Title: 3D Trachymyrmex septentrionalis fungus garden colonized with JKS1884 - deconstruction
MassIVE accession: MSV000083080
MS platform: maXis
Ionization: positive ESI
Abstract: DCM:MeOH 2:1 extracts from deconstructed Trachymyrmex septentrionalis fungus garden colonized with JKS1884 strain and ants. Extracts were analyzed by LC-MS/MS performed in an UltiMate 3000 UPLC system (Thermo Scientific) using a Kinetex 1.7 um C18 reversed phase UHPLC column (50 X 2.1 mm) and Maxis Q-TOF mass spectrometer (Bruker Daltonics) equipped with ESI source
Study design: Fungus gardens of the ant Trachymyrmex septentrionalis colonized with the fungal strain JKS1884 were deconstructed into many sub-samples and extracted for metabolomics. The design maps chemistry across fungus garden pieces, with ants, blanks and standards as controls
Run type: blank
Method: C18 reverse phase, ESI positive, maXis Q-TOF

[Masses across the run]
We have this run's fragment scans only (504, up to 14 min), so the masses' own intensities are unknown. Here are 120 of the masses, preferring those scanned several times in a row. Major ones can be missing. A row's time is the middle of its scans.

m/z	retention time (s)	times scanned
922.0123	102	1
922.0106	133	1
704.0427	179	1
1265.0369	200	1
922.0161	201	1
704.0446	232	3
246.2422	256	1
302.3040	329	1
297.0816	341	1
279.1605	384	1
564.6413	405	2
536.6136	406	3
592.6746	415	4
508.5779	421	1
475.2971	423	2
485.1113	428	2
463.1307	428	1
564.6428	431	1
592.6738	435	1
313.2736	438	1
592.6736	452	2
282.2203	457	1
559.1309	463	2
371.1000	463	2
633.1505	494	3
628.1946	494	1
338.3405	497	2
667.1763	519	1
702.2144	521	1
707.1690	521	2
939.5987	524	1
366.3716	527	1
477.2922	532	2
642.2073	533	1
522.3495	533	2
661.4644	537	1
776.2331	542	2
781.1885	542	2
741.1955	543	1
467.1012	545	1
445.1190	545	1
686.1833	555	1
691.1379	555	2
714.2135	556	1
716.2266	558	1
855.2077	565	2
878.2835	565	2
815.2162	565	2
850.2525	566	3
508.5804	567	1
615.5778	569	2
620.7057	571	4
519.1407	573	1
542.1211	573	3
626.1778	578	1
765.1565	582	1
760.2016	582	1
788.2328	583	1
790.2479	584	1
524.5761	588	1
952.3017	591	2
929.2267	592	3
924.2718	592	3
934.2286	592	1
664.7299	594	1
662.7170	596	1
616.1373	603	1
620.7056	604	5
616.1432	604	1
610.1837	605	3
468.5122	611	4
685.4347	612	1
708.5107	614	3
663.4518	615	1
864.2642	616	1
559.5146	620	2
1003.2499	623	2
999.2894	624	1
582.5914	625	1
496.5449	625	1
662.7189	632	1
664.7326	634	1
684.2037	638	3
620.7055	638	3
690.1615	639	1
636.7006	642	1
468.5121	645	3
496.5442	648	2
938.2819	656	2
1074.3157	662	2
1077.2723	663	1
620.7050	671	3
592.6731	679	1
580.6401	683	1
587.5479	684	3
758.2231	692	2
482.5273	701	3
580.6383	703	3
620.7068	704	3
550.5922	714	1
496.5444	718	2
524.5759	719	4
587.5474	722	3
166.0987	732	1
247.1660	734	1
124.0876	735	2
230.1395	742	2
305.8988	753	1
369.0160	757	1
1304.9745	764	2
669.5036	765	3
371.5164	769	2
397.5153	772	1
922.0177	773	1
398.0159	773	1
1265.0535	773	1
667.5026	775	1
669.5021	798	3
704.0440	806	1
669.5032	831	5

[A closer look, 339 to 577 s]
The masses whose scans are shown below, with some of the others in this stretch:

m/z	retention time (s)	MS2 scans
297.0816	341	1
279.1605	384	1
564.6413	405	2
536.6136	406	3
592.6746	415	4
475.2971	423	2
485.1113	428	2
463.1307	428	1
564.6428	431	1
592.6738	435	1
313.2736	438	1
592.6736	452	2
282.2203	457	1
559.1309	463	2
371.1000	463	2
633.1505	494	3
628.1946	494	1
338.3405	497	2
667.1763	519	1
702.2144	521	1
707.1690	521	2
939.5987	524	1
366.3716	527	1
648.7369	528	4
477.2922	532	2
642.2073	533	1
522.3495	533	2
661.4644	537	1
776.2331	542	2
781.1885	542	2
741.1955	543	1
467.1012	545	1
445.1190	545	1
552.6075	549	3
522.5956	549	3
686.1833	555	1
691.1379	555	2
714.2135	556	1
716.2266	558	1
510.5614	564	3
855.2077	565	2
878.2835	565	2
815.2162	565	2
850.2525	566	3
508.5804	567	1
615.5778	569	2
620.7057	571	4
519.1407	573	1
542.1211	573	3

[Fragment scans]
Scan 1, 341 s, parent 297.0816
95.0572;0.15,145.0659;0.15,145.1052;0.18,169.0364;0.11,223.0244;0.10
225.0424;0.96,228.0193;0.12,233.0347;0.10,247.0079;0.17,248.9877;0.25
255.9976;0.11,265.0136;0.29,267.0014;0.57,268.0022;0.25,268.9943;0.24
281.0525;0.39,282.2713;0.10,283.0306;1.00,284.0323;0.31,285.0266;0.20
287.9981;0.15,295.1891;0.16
Reads as siloxane background ion. This scan alone may not settle the call. Confidence 0.93.

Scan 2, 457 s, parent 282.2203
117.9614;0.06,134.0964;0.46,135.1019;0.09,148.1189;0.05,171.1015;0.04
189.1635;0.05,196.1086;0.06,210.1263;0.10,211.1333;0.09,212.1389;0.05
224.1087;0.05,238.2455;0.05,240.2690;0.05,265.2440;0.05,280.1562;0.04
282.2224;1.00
Likely formula C20H27N ([M+H]+, ion C20H28N+).

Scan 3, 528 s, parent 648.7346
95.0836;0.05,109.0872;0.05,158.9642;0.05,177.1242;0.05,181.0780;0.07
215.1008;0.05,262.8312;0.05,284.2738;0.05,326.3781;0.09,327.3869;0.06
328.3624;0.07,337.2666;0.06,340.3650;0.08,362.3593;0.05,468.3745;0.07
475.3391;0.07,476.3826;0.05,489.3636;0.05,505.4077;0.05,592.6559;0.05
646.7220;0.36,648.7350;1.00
Ion formula probably C45H94N+. This scan alone may not settle the call.

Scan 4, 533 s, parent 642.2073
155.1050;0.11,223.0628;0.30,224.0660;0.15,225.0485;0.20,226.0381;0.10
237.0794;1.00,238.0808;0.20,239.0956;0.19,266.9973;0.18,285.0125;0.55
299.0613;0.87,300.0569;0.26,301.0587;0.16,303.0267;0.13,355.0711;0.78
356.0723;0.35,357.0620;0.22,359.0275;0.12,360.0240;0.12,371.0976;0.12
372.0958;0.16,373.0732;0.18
Reads as siloxane background ion. Confidence 0.95.

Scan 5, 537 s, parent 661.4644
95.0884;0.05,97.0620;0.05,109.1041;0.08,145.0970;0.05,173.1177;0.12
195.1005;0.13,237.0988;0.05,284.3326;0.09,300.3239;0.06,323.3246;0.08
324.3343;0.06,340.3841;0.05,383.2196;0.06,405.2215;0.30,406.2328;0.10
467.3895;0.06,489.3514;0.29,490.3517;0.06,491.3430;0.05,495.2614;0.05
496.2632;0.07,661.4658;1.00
Ion formula probably C37H66NaO8+. This scan alone may not settle the call.

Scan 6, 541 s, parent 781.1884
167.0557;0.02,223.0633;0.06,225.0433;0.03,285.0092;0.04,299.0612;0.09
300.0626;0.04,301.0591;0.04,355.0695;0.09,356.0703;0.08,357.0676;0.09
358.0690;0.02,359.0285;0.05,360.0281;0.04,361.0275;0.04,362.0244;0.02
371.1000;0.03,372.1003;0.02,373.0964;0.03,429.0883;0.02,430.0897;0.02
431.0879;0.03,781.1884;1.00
Reads as siloxane background ion. This scan alone may not settle the call. Confidence 0.93.

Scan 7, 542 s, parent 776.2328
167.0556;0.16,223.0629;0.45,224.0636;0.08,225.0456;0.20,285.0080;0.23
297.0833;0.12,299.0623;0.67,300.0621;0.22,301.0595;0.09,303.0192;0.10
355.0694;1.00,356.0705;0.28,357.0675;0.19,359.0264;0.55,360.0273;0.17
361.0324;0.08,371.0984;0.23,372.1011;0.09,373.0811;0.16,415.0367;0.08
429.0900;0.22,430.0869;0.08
Reads as siloxane background ion. Confidence 0.95.

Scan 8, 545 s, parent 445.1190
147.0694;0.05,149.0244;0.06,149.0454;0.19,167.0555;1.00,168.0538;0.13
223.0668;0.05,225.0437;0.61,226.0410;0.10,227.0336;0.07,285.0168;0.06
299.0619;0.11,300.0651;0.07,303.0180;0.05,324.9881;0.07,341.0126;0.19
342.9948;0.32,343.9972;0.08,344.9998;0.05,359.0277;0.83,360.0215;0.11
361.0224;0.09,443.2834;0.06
Reads as siloxane background ion. Confidence 0.95.

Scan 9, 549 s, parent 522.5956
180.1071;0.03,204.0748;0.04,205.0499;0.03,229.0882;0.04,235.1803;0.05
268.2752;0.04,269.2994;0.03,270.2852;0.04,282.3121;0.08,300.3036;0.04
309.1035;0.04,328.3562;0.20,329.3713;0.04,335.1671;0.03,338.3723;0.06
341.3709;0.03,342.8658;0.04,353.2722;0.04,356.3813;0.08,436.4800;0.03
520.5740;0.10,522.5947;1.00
Ion formula probably C36H76N+. This scan alone may not settle the call.

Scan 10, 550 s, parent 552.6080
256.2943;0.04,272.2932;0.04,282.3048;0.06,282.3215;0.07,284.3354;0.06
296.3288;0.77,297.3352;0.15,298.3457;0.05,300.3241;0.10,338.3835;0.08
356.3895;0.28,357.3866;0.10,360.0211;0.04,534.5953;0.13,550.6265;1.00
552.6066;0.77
Ion formula probably C37H78NO+.

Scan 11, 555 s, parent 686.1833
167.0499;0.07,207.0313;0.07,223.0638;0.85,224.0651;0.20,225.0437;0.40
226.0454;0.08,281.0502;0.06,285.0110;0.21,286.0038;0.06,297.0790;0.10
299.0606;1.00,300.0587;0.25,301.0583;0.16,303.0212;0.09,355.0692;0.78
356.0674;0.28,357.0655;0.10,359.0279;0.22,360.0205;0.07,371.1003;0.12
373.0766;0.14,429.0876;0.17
Reads as siloxane background ion. Confidence 0.95.

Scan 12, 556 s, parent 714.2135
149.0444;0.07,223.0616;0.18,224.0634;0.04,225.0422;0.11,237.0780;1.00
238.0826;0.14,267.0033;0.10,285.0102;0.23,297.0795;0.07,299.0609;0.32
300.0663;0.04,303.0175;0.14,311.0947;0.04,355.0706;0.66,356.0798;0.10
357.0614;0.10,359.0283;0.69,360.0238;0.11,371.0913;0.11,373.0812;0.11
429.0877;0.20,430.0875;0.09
Reads as siloxane background ion. Confidence 0.95.

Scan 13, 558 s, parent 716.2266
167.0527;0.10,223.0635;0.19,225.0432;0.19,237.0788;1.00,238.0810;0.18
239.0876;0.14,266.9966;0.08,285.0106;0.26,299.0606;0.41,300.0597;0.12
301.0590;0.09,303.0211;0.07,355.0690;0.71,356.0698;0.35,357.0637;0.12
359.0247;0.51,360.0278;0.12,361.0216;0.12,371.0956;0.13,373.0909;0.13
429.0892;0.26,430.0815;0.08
Reads as siloxane background ion. Confidence 0.95.

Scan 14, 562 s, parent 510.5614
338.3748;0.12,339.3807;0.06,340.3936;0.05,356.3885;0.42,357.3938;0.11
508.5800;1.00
Ion formula probably C34H72NO+. This scan alone may not settle the call.

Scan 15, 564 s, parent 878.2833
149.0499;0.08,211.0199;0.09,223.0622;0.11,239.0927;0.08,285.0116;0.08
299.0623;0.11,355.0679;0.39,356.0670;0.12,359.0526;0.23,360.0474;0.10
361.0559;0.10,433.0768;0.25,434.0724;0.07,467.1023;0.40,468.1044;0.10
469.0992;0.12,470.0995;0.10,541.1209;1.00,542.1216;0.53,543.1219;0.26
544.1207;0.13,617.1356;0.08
Reads as siloxane background ion. Confidence 0.95.

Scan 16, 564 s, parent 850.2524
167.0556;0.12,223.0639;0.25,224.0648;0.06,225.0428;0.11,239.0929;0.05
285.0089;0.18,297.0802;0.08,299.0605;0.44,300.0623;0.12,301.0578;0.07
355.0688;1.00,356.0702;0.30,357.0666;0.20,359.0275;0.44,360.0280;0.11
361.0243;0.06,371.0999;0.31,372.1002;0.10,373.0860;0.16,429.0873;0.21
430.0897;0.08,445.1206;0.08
Reads as siloxane background ion. Confidence 0.95.

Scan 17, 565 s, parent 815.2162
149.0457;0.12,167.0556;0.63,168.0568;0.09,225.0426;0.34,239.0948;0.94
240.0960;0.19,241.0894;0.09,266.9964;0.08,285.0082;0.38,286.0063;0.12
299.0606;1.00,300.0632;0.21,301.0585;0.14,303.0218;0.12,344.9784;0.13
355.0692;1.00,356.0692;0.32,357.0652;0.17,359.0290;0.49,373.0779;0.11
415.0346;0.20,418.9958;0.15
Reads as siloxane background ion. Confidence 0.95.

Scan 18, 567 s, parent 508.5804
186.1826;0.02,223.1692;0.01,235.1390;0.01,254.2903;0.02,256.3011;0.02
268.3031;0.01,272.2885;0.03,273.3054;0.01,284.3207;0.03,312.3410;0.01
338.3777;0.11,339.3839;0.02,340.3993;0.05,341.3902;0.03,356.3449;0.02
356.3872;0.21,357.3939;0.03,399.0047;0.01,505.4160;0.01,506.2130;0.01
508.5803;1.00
Ion formula probably C35H74N+.

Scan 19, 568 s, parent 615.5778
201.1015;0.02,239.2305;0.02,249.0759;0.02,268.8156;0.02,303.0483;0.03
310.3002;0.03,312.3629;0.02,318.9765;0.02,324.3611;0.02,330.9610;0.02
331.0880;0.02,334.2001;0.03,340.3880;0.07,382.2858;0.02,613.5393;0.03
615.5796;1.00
Composition C38H76N2NaO2+; not identified further. Another ion of the same compound would help confirm this.

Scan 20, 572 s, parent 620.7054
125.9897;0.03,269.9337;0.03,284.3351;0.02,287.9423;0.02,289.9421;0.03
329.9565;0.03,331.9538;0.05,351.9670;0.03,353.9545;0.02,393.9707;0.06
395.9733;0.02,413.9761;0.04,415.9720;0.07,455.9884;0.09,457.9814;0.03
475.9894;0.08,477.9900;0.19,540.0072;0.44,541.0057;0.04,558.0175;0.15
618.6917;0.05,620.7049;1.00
Reads as inorganic or metal-containing ion. Confidence 0.80.

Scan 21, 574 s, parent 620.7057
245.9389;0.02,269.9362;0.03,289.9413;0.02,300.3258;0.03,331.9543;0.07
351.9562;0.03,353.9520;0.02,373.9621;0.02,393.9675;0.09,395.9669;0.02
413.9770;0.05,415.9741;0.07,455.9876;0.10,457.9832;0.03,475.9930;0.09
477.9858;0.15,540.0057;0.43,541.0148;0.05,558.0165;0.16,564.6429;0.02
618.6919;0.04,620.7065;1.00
Reads as inorganic or metal-containing ion. Confidence 0.80.

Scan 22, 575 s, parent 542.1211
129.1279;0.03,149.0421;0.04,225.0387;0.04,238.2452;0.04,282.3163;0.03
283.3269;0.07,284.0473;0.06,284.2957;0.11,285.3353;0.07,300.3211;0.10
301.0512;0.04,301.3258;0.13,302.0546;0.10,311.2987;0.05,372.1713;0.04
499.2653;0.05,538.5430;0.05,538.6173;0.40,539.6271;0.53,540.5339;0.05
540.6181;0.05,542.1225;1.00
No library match. No confident formula. Small ions: 129.1279 C8H17O+.

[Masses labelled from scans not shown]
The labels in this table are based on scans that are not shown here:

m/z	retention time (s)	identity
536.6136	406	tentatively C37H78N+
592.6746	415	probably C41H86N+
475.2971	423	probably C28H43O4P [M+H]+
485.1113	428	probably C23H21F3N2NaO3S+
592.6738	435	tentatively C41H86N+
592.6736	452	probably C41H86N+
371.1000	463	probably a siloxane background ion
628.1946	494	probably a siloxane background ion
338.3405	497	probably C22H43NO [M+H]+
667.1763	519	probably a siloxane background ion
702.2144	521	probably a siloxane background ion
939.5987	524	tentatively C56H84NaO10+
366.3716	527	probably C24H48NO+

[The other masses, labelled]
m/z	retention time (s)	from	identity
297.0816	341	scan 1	probably a siloxane background ion
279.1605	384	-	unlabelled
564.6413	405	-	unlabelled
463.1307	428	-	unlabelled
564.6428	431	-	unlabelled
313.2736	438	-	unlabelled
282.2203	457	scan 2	probably C20H27N [M+H]+
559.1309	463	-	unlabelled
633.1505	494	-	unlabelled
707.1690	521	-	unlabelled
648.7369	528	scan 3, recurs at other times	tentatively C45H94N+ (perhaps background, or a peak's tail)
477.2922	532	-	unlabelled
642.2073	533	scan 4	probably a siloxane background ion
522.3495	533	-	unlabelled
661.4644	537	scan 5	tentatively C37H66NaO8+
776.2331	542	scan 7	probably a siloxane background ion
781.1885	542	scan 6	probably a siloxane background ion
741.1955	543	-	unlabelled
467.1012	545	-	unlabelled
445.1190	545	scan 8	probably a siloxane background ion
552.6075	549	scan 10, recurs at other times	tentatively C37H78NO+ (perhaps background, or a peak's tail)
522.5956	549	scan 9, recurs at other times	tentatively C36H76N+ (perhaps background, or a peak's tail)
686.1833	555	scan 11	probably a siloxane background ion
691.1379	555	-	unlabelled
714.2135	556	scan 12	probably a siloxane background ion
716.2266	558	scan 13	probably a siloxane background ion
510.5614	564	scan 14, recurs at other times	tentatively C34H72NO+ (perhaps background, or a peak's tail)
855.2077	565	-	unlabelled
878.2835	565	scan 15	probably a siloxane background ion
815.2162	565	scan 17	probably a siloxane background ion
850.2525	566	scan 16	probably a siloxane background ion
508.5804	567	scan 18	tentatively C35H74N+
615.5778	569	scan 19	probably C38H76N2NaO2+
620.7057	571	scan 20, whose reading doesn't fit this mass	unlabelled
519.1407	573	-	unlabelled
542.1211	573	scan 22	unlabelled